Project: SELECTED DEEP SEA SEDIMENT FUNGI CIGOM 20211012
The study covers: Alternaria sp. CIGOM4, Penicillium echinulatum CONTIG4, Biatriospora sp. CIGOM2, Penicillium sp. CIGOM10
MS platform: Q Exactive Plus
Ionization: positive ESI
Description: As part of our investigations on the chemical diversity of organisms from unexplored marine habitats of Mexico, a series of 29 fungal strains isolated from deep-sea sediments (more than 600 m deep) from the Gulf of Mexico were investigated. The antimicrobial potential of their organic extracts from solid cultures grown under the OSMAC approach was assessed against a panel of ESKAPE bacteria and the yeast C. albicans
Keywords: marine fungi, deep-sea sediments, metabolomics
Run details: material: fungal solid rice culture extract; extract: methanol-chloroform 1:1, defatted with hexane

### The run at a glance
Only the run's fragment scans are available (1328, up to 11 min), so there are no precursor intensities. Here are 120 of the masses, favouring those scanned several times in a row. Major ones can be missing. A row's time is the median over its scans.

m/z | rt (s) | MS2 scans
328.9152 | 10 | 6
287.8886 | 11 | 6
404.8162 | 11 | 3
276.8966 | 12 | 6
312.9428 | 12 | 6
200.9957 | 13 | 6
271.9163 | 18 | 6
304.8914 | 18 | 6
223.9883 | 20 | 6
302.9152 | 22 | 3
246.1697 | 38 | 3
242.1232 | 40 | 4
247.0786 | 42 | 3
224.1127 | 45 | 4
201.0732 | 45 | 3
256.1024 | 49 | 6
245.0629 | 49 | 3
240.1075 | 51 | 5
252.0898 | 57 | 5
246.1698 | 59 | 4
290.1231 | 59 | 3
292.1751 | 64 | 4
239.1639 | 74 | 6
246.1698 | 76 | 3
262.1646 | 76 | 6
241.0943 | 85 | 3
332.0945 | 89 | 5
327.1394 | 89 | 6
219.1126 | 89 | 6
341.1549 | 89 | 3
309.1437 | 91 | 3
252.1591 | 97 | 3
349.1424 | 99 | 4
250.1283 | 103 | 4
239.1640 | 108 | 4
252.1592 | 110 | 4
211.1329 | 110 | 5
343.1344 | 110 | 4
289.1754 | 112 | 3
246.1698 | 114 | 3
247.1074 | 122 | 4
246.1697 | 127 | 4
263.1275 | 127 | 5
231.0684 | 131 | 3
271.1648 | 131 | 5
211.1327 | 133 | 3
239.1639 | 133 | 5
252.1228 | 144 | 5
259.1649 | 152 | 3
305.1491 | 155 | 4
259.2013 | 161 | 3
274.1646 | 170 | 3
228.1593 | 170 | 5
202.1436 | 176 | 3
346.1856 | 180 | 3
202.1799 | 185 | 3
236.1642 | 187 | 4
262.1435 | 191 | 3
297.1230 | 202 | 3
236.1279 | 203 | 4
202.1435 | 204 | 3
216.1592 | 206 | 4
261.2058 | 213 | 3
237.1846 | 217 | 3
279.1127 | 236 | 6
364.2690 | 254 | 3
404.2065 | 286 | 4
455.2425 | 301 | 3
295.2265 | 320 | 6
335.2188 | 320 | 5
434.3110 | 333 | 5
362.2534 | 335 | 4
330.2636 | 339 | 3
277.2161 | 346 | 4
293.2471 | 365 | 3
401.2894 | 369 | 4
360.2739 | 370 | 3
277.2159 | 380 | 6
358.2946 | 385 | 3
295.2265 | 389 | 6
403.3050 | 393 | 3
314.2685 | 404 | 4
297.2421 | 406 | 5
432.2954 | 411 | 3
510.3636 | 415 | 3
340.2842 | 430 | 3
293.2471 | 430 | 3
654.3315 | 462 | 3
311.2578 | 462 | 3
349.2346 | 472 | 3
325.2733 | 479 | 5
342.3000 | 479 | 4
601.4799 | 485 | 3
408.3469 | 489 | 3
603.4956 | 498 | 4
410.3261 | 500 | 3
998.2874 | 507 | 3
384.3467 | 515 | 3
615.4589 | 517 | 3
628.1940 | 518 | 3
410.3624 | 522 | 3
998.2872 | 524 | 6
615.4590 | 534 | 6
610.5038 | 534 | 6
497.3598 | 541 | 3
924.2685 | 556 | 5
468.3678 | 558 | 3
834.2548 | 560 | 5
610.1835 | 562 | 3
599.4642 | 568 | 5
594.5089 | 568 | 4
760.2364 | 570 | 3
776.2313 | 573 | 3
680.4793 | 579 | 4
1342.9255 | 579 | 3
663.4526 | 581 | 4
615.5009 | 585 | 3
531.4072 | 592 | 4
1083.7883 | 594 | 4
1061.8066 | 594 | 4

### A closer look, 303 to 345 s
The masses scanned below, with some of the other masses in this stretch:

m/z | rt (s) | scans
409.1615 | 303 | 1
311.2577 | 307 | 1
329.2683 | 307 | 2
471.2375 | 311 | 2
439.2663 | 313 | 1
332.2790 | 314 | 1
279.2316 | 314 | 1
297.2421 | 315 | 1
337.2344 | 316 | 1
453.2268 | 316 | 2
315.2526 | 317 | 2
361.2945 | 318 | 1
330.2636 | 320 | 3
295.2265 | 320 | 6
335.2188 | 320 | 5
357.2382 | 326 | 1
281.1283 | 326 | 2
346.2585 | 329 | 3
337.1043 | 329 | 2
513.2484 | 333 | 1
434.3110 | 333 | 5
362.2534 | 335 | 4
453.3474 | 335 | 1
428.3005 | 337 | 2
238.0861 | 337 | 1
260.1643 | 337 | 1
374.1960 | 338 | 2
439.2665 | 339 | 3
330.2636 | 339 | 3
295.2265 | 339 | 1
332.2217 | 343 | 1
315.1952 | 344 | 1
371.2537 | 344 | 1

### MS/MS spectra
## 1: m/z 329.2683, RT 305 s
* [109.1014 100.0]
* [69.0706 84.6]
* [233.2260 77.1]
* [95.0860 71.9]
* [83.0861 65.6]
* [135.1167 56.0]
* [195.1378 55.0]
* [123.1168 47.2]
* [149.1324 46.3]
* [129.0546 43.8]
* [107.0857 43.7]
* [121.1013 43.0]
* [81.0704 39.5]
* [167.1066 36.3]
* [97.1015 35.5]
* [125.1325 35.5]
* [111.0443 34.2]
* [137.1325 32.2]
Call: Likely formula C19H36O4 ([M+H]+, ion C19H37O4+). (p = 0.96).
Peak assignments:
  233.2260 = C17H29+
  167.1066 = C10H15O2+
  149.1324 = C11H17+
  137.1325 = C10H17+
  129.0546 = C6H9O3+
  125.1325 = C9H17+
  123.1168 = C9H15+
  111.0443 = C6H7O2+
  109.1014 = C8H13+
  107.0857 = C8H11+
  97.1015 = C7H13+
  95.0860 = C7H11+
  83.0861 = C6H11+
  81.0704 = C6H9+
  69.0706 = C5H9+

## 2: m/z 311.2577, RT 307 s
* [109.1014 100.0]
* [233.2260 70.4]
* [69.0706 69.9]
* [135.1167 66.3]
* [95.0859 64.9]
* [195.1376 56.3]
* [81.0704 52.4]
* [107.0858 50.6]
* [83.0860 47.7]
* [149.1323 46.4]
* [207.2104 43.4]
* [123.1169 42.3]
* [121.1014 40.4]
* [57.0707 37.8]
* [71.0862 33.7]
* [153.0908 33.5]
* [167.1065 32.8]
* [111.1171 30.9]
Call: Comes out with scan 1, and the two masses fit one molecule, C19H36O4, as [M+H]+ there and [M+H-H2O]+ here. That would make the ion C19H35O3+.
Peak assignments:
  233.2260 = C17H29+
  207.2104 = C15H27+
  195.1376 = C12H19O2+
  167.1065 = C10H15O2+
  153.0908 = C9H13O2+
  149.1323 = C11H17+
  123.1169 = C9H15+
  111.1171 = C8H15+
  109.1014 = C8H13+
  107.0858 = C8H11+
  95.0859 = C7H11+
  83.0860 = C6H11+
  81.0704 = C6H9+
  71.0862 = C5H11+
  69.0706 = C5H9+
  57.0707 = C4H9+

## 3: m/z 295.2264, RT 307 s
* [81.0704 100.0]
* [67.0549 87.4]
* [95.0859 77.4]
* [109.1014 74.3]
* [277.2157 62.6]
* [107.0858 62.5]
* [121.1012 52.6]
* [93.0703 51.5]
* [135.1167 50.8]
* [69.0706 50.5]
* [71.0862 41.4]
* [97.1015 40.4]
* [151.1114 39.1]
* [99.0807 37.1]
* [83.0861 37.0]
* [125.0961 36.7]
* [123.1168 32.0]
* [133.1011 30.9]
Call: Composition C18H31O3+; not identified further. (p = 1.00).
Peak assignments:
  277.2157 = C18H29O2+
  151.1114 = C10H15O+
  133.1011 = C10H13+
  125.0961 = C8H13O+
  123.1168 = C9H15+
  109.1014 = C8H13+
  107.0858 = C8H11+
  99.0807 = C6H11O+
  97.1015 = C7H13+
  95.0859 = C7H11+
  93.0703 = C7H9+
  83.0861 = C6H11+
  81.0704 = C6H9+
  71.0862 = C5H11+
  69.0706 = C5H9+
  67.0549 = C5H7+

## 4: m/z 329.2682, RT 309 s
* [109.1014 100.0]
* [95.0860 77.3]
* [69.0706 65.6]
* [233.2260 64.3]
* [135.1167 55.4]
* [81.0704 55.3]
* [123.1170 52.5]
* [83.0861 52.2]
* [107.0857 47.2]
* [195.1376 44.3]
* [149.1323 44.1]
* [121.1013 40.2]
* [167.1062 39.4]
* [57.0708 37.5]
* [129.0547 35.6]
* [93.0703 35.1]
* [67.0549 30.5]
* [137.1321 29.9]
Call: Likely formula C19H36O4 ([M+H]+, ion C19H37O4+). (p = 0.96).
Peak assignments:
  233.2260 = C17H29+
  167.1062 = C10H15O2+
  149.1323 = C11H17+
  137.1321 = C10H17+
  129.0547 = C6H9O3+
  123.1170 = C9H15+
  109.1014 = C8H13+
  107.0857 = C8H11+
  95.0860 = C7H11+
  93.0703 = C7H9+
  83.0861 = C6H11+
  81.0704 = C6H9+
  69.0706 = C5H9+
  67.0549 = C5H7+
  57.0708 = C4H9+

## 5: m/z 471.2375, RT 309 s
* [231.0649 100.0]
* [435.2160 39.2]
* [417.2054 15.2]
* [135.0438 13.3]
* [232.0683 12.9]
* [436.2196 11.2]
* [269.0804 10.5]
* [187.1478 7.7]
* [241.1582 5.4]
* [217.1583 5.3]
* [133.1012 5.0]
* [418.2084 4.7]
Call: Likely formula C27H34O7 ([M+H]+, ion C27H35O7+). (p = 0.98). Class: Naphthopyrans.
Structure candidates for C27H34O7 [M+H]+, most likely first:
  Arigsugacin I, COc1ccc(-c2cc3c(c(=O)o2)CC2(O)C(C)(CCC4(O)C(C)(C)C(O)CCC24C)O3)cc1, p=0.06
  COc1ccc(-c2cc3c(c(=O)o2)C(O)C2C(C)(CCC4(O)C(C)(C)C(O)CCC24C)O3)cc1 (in silico), p=0.04
  something else, p=0.90
Peak assignments:
  435.2160 = C27H31O5+
  417.2054 = C27H29O4+
  269.0804 = C16H13O4+
  241.1582 = C17H21O+
  231.0649 = C13H11O4+
  217.1583 = C15H21O+
  187.1478 = C14H19+
  135.0438 = C8H7O2+
  133.1012 = C10H13+

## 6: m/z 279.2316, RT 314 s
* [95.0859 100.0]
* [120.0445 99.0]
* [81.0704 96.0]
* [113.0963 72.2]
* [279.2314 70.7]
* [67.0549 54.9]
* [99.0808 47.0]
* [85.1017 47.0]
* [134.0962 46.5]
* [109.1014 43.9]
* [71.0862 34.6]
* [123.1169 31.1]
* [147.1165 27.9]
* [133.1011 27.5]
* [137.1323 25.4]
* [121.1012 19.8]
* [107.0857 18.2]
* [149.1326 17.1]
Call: Composition C18H31O2+; not identified further. (p = 1.00).
Peak assignments:
  279.2314 = C18H31O2+ precursor
  149.1326 = C11H17+
  147.1165 = C11H15+
  137.1323 = C10H17+
  133.1011 = C10H13+
  123.1169 = C9H15+
  113.0963 = C7H13O+
  109.1014 = C8H13+
  107.0857 = C8H11+
  99.0808 = C6H11O+
  95.0859 = C7H11+
  85.1017 = C6H13+
  81.0704 = C6H9+
  71.0862 = C5H11+
  67.0549 = C5H7+

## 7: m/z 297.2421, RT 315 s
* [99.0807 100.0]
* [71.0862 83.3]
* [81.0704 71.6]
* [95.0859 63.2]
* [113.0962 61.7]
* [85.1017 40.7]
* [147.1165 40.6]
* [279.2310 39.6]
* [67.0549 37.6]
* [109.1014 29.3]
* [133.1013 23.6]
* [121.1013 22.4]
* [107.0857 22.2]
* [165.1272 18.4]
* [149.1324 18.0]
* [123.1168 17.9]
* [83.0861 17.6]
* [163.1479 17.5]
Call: Composition C18H33O3+; not identified further. (p = 1.00).
Peak assignments:
  165.1272 = C11H17O+
  163.1479 = C12H19+
  149.1324 = C11H17+
  147.1165 = C11H15+
  133.1013 = C10H13+
  123.1168 = C9H15+
  113.0962 = C7H13O+
  109.1014 = C8H13+
  107.0857 = C8H11+
  99.0807 = C6H11O+
  95.0859 = C7H11+
  85.1017 = C6H13+
  83.0861 = C6H11+
  81.0704 = C6H9+
  71.0862 = C5H11+
  67.0549 = C5H7+

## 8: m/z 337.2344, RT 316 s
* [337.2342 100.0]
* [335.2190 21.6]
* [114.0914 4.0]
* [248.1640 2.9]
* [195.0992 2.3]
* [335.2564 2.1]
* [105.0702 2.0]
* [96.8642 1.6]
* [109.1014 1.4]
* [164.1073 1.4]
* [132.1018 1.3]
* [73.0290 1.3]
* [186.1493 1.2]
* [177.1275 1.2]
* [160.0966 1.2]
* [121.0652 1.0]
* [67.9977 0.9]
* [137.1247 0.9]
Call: Composition C18H34NaO4+; not identified further. This ion alone may not settle the call.

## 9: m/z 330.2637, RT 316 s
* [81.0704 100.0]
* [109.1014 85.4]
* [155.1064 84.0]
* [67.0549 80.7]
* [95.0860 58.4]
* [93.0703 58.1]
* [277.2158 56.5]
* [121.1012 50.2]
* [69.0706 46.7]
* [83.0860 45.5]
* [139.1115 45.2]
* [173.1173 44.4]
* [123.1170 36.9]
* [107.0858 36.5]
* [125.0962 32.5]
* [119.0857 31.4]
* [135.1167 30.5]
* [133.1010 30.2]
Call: Likely formula C18H32O4 ([M+NH4]+, ion C18H36NO4+). (p = 0.99).
Peak assignments:
  277.2158 = C18H29O2+
  173.1173 = C9H17O3+
  155.1064 = C9H15O2+
  139.1115 = C9H15O+
  133.1010 = C10H13+
  125.0962 = C8H13O+
  123.1170 = C9H15+
  119.0857 = C9H11+
  109.1014 = C8H13+
  107.0858 = C8H11+
  95.0860 = C7H11+
  93.0703 = C7H9+
  83.0860 = C6H11+
  81.0704 = C6H9+
  69.0706 = C5H9+
  67.0549 = C5H7+

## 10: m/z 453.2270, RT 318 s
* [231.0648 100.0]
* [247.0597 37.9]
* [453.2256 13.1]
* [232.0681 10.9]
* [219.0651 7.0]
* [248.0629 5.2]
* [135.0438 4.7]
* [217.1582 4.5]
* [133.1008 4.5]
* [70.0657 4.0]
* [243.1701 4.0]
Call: Likely formula C27H32O6 ([M+H]+, ion C27H33O6+). (p = 0.94). Class: Naphthopyrans.
Structure candidates for C27H32O6 [M+H]+, most likely first:
  COc1ccc(-c2cc3c(c(=O)o2)CC2(O)C(C)(CCC4C(C)(C)C(=O)CCC42C)O3)cc1, p=0.06
  Arisugacin C, COc1ccc(-c2cc3c(c(=O)o2)CC2C(C)(CCC4(O)C(C)(C)C(=O)CCC24C)O3)cc1, p=0.05
  COc1ccc(-c2cc3c(c(=O)o2)C=C2C(C)(CCC4(O)C(C)(C)CCC(O)C24C)O3)cc1, p=0.04
  something else, p=0.85
Peak assignments:
  453.2256 = C27H33O6+ precursor
  247.0597 = C13H11O5+
  231.0648 = C13H11O4+
  219.0651 = C12H11O4+
  217.1582 = C15H21O+
  135.0438 = C8H7O2+
  133.1008 = C10H13+

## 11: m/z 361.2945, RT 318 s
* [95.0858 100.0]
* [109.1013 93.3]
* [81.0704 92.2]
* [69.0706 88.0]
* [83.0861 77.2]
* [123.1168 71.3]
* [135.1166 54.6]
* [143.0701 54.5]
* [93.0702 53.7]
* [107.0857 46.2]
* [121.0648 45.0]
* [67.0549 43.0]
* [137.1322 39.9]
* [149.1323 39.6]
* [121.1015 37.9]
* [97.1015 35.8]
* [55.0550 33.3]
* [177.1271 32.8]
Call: Low-mass fragments fit 149.1323 C11H17+, 143.0701 C7H11O3+, 137.1322 C10H17+, 123.1168 C9H15+, 121.0648 C8H9O+, 109.1013 C8H13+, 107.0857 C8H11+, 97.1015 C7H13+, 95.0858 C7H11+, 93.0702 C7H9+, 83.0861 C6H11+, 81.0704 C6H9+. Formula: undetermined. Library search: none.

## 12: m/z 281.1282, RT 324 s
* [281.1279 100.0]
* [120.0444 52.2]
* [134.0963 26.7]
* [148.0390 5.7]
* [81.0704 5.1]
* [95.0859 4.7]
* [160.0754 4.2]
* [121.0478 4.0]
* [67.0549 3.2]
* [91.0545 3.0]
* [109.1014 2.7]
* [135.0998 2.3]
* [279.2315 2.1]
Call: Formula C17H16N2O2, ion [M+H]+. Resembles cyclopeptine (CN1C(=O)c2ccccc2N=C(O)C1Cc1ccccc1) but not peak for peak; possibly an isomer. Class: Organoheterocyclic compounds / Benzodiazepines.
Peak assignments:
  281.1279 = C17H17N2O2+ precursor
  160.0754 = C10H10NO+
  148.0390 = C8H6NO2+
  134.0963 = C9H12N+
  120.0444 = C7H6NO+
  91.0545 = C7H7+

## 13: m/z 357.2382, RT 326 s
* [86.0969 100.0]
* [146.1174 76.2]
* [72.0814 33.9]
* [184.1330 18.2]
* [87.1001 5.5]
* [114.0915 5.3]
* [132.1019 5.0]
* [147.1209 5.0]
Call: Likely formula C18H32N2O5 ([M+H]+, ion C18H33N2O5+). (p = 0.81). Class: Carboxylic acids and derivatives.
Peak assignments:
  184.1330 = C10H18NO2+
  146.1174 = C7H16NO2+
  132.1019 = C6H14NO2+
  114.0915 = C6H12NO+
  86.0969 = C5H12N+
  72.0814 = C4H10N+

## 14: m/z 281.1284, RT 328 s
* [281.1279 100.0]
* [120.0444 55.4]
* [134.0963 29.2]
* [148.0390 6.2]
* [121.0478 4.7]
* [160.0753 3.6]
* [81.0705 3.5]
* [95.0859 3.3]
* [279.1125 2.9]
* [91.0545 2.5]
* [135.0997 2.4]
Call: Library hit: cyclopeptine; C17H16N2O2; [M+H]+; CN1C(=O)c2ccccc2N=C(O)C1Cc1ccccc1.
Peak assignments:
  281.1279 = C17H17N2O2+ precursor
  160.0753 = C10H10NO+
  148.0390 = C8H6NO2+
  134.0963 = C9H12N+
  120.0444 = C7H6NO+
  91.0545 = C7H7+ benzyl/tropylium

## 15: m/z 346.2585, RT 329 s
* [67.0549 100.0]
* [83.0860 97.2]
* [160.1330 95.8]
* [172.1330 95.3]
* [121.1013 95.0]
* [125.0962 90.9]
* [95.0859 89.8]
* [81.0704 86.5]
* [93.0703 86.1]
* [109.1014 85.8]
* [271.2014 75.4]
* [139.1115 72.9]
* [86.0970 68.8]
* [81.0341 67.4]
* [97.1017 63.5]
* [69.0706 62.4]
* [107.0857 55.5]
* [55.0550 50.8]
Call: Composition C18H36NO5+; not identified further. (p = 1.00).
Peak assignments:
  172.1330 = C9H18NO2+
  160.1330 = C8H18NO2+
  139.1115 = C9H15O+
  125.0962 = C8H13O+
  109.1014 = C8H13+
  107.0857 = C8H11+
  97.1017 = C7H13+
  95.0859 = C7H11+
  93.0703 = C7H9+
  83.0860 = C6H11+
  81.0704 = C6H9+
  81.0341 = C5H5O+
  69.0706 = C5H9+
  67.0549 = C5H7+
  55.0550 = C4H7+

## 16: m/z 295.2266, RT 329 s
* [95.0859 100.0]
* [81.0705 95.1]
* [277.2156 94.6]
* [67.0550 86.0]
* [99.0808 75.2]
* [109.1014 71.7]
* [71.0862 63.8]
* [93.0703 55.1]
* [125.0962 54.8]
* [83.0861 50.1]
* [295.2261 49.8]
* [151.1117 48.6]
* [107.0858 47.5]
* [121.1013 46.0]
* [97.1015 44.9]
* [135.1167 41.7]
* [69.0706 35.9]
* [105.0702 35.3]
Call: This mass peaks at the same time as that of scan 9, and the two masses fit one molecule, C18H32O4, as [M+NH4]+ there and [M+H-H2O]+ here. So this ion is probably C18H31O3+.
Peak assignments:
  295.2261 = C18H31O3+ precursor
  151.1117 = C10H15O+
  125.0962 = C8H13O+
  109.1014 = C8H13+
  107.0858 = C8H11+
  105.0702 = C8H9+
  99.0808 = C6H11O+
  97.1015 = C7H13+
  95.0859 = C7H11+
  93.0703 = C7H9+
  83.0861 = C6H11+
  81.0705 = C6H9+
  71.0862 = C5H11+
  69.0706 = C5H9+
  67.0550 = C5H7+

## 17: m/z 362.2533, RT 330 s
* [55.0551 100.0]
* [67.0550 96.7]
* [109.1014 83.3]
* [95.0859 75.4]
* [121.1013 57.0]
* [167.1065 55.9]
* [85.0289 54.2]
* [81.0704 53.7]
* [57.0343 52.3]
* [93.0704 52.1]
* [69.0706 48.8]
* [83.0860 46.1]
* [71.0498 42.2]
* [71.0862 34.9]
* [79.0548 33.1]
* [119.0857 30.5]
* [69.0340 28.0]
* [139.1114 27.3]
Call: Likely formula C18H32O6 ([M+NH4]+, ion C18H36NO6+). (p = 0.77).
Peak assignments:
  167.1065 = C10H15O2+
  139.1114 = C9H15O+
  119.0857 = C9H11+
  109.1014 = C8H13+
  95.0859 = C7H11+
  93.0704 = C7H9+
  85.0289 = C4H5O2+
  83.0860 = C6H11+
  81.0704 = C6H9+
  79.0548 = C6H7+
  71.0862 = C5H11+
  71.0498 = C4H7O+
  69.0706 = C5H9+
  69.0340 = C4H5O+
  67.0550 = C5H7+
  57.0343 = C3H5O+
  55.0551 = C4H7+

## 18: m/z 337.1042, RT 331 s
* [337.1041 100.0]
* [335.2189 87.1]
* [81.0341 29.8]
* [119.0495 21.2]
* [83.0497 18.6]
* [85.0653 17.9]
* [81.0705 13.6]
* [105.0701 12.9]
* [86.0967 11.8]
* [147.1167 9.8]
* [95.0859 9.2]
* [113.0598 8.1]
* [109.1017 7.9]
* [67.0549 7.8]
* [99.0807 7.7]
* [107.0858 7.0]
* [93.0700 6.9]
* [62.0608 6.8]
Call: Low-mass fragments fit 147.1167 C11H15+, 113.0598 C6H9O2+, 109.1017 C8H13+, 107.0858 C8H11+, 105.0701 C8H9+, 99.0807 C6H11O+, 95.0859 C7H11+, 93.0700 C7H9+, 86.0967 C5H12N+, 85.0653 C5H9O+, 83.0497 C5H7O+. Formula: undetermined. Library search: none.

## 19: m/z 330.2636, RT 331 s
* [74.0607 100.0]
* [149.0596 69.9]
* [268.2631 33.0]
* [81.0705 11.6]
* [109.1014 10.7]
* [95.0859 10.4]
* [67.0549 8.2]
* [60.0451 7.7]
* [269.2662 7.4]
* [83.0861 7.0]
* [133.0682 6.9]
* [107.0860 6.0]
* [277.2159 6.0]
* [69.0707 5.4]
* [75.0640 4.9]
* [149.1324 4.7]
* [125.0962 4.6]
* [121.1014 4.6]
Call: Composition C18H36NO4+; not identified further. (p = 1.00).
Peak assignments:
  277.2159 = C18H29O2+
  268.2631 = C17H34NO+
  149.1324 = C11H17+
  149.0596 = C9H9O2+
  125.0962 = C8H13O+
  109.1014 = C8H13+
  107.0860 = C8H11+
  95.0859 = C7H11+
  83.0861 = C6H11+
  81.0705 = C6H9+
  69.0707 = C5H9+
  67.0549 = C5H7+

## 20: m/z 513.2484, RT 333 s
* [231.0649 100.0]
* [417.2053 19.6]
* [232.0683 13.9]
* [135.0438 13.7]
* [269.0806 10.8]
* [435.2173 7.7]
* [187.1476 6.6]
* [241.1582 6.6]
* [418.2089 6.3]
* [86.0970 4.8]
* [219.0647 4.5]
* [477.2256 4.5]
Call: Likely formula C29H36O8 ([M+H]+, ion C29H37O8+). (p = 0.99). Class: Naphthopyrans.
Structure candidates for C29H36O8 [M+H]+, most likely first:
  Arisugacin D, COc1ccc(-c2cc3c(c(=O)o2)CC2(O)C(C)(CCC4(O)C(C)(C)C(OC(C)=O)CCC24C)O3)cc1, p=0.21
  something else, p=0.79
Peak assignments:
  435.2173 = C27H31O5+
  269.0806 = C16H13O4+
  241.1582 = C17H21O+
  231.0649 = C13H11O4+
  219.0647 = C12H11O4+
  187.1476 = C14H19+
  135.0438 = C8H7O2+

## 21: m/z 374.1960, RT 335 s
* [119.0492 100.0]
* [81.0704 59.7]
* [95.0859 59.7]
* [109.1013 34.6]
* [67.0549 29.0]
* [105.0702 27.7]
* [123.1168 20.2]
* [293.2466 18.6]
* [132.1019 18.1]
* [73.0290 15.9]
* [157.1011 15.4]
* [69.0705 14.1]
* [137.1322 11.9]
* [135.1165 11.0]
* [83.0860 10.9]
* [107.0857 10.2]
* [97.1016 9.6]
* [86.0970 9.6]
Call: Ion formula probably C21H28NO5+. (p = 0.59).
Peak assignments:
  157.1011 = C12H13+
  137.1322 = C10H17+
  132.1019 = C6H14NO2+
  123.1168 = C9H15+
  119.0492 = C8H7O+
  109.1013 = C8H13+
  107.0857 = C8H11+
  105.0702 = C8H9+
  97.1016 = C7H13+
  95.0859 = C7H11+
  86.0970 = C5H12N+
  83.0860 = C6H11+
  81.0704 = C6H9+
  73.0290 = C3H5O2+
  69.0705 = C5H9+
  67.0549 = C5H7+

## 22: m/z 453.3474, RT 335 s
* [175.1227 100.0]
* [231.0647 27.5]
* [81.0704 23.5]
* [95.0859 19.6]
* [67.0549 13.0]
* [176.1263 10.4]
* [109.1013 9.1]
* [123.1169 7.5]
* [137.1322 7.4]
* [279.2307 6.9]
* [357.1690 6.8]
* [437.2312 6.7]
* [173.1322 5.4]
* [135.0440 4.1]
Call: Ion formula probably C29H45N2O2+. (p = 0.82).
Peak assignments:
  175.1227 = C11H15N2+
  173.1322 = C13H17+
  137.1322 = C10H17+
  135.0440 = C8H7O2+
  123.1169 = C9H15+
  109.1013 = C8H13+
  95.0859 = C7H11+
  81.0704 = C6H9+
  67.0549 = C5H7+

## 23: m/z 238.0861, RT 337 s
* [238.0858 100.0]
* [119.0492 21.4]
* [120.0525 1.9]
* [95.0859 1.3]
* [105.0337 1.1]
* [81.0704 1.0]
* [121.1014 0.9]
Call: Ion formula probably C15H12NO2+. (p = 0.73).
Peak assignments:
  238.0858 = C15H12NO2+ precursor
  119.0492 = C8H7O+
  105.0337 = C7H5O+

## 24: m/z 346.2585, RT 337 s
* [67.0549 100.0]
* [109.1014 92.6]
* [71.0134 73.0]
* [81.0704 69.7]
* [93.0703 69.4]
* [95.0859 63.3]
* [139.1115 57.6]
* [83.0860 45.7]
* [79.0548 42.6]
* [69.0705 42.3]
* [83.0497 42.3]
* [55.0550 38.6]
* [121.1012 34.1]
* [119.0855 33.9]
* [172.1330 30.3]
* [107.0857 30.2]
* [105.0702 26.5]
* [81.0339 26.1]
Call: Composition C18H36NO5+; not identified further. (p = 1.00).
Peak assignments:
  172.1330 = C9H18NO2+
  139.1115 = C9H15O+
  119.0855 = C9H11+
  109.1014 = C8H13+
  107.0857 = C8H11+
  105.0702 = C8H9+
  95.0859 = C7H11+
  93.0703 = C7H9+
  83.0860 = C6H11+
  83.0497 = C5H7O+
  81.0704 = C6H9+
  81.0339 = C5H5O+
  79.0548 = C6H7+
  71.0134 = C3H3O2+
  69.0705 = C5H9+
  67.0549 = C5H7+
  55.0550 = C4H7+

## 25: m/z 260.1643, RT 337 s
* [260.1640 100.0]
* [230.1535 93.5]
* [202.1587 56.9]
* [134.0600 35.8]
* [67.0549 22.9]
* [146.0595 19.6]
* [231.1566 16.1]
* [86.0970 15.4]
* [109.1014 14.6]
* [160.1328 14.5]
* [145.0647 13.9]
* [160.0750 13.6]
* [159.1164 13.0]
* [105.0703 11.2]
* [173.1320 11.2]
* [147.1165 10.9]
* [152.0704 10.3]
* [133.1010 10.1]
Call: Composition C16H22NO2+; not identified further. (p = 0.95).
Peak assignments:
  260.1640 = C16H22NO2+ precursor
  230.1535 = C15H20NO+
  202.1587 = C14H20N+
  173.1320 = C13H17+
  160.1328 = C8H18NO2+
  160.0750 = C10H10NO+
  159.1164 = C12H15+
  152.0704 = C8H10NO2+
  147.1165 = C11H15+
  146.0595 = C9H8NO+
  145.0647 = C10H9O+
  134.0600 = C8H8NO+
  133.1010 = C10H13+
  109.1014 = C8H13+
  105.0703 = C8H9+
  86.0970 = C5H12N+
  67.0549 = C5H7+

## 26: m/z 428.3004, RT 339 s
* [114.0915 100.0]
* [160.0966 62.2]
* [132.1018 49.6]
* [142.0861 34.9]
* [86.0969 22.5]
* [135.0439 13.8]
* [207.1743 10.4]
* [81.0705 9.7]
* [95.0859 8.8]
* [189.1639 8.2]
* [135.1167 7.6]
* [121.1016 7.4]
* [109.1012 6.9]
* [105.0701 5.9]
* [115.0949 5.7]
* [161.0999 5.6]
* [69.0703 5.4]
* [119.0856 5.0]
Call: Ion formula probably C23H42NO6+. (p = 0.70).
Peak assignments:
  207.1743 = C14H23O+
  189.1639 = C14H21+
  160.0966 = C7H14NO3+
  142.0861 = C7H12NO2+
  135.0439 = C8H7O2+
  132.1018 = C6H14NO2+
  119.0856 = C9H11+
  114.0915 = C6H12NO+
  109.1012 = C8H13+
  105.0701 = C8H9+
  95.0859 = C7H11+
  86.0969 = C5H12N+
  81.0705 = C6H9+
  69.0703 = C5H9+

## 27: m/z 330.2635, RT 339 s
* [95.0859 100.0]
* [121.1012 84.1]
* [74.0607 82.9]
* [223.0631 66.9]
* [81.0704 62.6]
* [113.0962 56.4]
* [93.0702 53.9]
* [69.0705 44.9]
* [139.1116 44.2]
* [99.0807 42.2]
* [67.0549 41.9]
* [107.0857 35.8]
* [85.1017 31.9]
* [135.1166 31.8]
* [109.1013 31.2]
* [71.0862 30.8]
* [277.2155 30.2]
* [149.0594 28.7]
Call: Composition C18H36NO4+; not identified further. (p = 1.00).
Peak assignments:
  149.0594 = C9H9O2+
  139.1116 = C9H15O+
  113.0962 = C7H13O+
  109.1013 = C8H13+
  107.0857 = C8H11+
  99.0807 = C6H11O+
  95.0859 = C7H11+
  93.0702 = C7H9+
  85.1017 = C6H13+
  81.0704 = C6H9+
  71.0862 = C5H11+
  69.0705 = C5H9+
  67.0549 = C5H7+

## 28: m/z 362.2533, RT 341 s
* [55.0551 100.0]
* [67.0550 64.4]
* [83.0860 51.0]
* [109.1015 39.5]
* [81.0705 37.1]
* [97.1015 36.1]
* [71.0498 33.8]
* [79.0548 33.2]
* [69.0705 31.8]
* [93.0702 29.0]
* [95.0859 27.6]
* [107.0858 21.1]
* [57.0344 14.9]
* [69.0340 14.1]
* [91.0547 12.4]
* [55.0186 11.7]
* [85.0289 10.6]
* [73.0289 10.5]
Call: Likely formula C18H32O6 ([M+NH4]+, ion C18H36NO6+). (p = 0.77).
Peak assignments:
  109.1015 = C8H13+
  107.0858 = C8H11+
  97.1015 = C7H13+
  95.0859 = C7H11+
  93.0702 = C7H9+
  91.0547 = C7H7+
  85.0289 = C4H5O2+
  83.0860 = C6H11+
  81.0705 = C6H9+
  79.0548 = C6H7+
  73.0289 = C3H5O2+
  71.0498 = C4H7O+
  69.0705 = C5H9+
  69.0340 = C4H5O+
  67.0550 = C5H7+
  57.0344 = C3H5O+
  55.0551 = C4H7+
  55.0186 = C3H3O+

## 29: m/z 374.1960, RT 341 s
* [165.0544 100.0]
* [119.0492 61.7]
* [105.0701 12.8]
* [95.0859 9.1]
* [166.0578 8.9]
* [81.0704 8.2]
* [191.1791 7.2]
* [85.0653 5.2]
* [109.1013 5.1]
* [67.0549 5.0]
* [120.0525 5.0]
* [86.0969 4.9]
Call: Ion formula probably C21H28NO5+. (p = 0.80).
Peak assignments:
  191.1791 = C14H23+
  165.0544 = C9H9O3+
  119.0492 = C8H7O+
  109.1013 = C8H13+
  105.0701 = C8H9+
  95.0859 = C7H11+
  86.0969 = C5H12N+
  85.0653 = C5H9O+
  81.0704 = C6H9+
  67.0549 = C5H7+

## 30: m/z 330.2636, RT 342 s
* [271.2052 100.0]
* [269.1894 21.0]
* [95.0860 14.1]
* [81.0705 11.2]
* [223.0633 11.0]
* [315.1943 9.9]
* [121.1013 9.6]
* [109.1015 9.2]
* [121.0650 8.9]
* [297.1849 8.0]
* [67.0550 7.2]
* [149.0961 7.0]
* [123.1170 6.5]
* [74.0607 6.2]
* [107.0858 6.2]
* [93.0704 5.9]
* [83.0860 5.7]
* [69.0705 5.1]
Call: Likely formula C18H32O4 ([M+NH4]+, ion C18H36NO4+). Much of the strong signal is not assigned to this ion.

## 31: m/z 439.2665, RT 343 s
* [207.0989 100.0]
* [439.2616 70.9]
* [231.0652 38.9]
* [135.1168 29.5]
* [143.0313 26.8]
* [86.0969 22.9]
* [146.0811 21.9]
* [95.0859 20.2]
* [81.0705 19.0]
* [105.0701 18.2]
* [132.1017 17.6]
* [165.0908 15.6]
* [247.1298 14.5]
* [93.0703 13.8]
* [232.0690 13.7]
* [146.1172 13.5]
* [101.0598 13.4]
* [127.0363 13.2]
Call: Low-mass fragments fit 146.0811 C6H12NO3+, 132.1017 C6H14NO2+, 105.0701 C8H9+, 101.0598 C5H9O2+, 95.0859 C7H11+, 93.0703 C7H9+, 86.0969 C5H12N+. Often a marker: 86.0969 (leucine or isoleucine immonium); isomers are possible. Formula: undetermined. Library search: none.

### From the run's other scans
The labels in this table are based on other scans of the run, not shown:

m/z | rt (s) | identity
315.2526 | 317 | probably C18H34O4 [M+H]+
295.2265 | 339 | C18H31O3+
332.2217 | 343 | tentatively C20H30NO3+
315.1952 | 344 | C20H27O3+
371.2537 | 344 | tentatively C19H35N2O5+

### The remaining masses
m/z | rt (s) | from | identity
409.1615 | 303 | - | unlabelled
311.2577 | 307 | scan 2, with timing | probably [M+H-H2O]+ of the molecule that gives 329.2683 (C19H36O4)
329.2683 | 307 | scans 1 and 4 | probably C19H36O4 [M+H]+
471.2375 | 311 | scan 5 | probably C27H34O7 [M+H]+
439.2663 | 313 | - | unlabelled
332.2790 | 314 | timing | probably [M+NH4]+ of the molecule that gives 315.2526 (C18H34O4)
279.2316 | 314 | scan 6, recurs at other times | C18H31O2+ (perhaps background, or a peak's tail)
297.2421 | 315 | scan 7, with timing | probably [M+H-H2O]+ of the molecule that gives 315.2526 (C18H34O4)
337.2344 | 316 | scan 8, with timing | probably [M+Na]+ of the molecule that gives 315.2526 (C18H34O4)
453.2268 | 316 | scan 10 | probably C27H32O6 [M+H]+
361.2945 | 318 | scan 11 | unlabelled
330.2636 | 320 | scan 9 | probably C18H32O4 [M+NH4]+
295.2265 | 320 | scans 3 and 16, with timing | probably [M+H-H2O]+ of the molecule that gives 330.2636 (C18H32O4)
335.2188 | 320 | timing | probably [M+Na]+ of the molecule that gives 330.2636 (C18H32O4)
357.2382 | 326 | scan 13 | probably C18H32N2O5 [M+H]+
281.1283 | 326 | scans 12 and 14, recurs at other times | putatively cyclopeptine, C17H16N2O2 [M+H]+ (perhaps background, or a peak's tail)
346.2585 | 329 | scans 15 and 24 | C18H36NO5+
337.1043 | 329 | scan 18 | unlabelled
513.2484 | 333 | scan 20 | probably C29H36O8 [M+H]+
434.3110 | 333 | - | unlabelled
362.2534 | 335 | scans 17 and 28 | probably C18H32O6 [M+NH4]+
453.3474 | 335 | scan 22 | tentatively C29H45N2O2+
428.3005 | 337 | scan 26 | tentatively C23H42NO6+
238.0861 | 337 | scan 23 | tentatively C15H12NO2+
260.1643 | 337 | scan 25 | C16H22NO2+
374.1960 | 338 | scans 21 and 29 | tentatively C21H28NO5+
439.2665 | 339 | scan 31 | unlabelled
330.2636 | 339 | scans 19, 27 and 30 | probably C18H32O4 [M+NH4]+ (the spectrum may be mixed)

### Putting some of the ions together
- At 307 s, 2 masses probably come from one molecule, C19H36O4: 329.2683 [M+H]+ and 311.2577 [M+H-H2O]+.
- At 317 s, 4 masses probably come from one molecule, C18H34O4: 315.2526 [M+H]+, 337.2344 [M+Na]+, 332.2790 [M+NH4]+ and 297.2421 [M+H-H2O]+.
- At 320 s, 3 masses probably come from one molecule, C18H32O4: 330.2636 [M+NH4]+, 335.2188 [M+Na]+ and 295.2265 [M+H-H2O]+.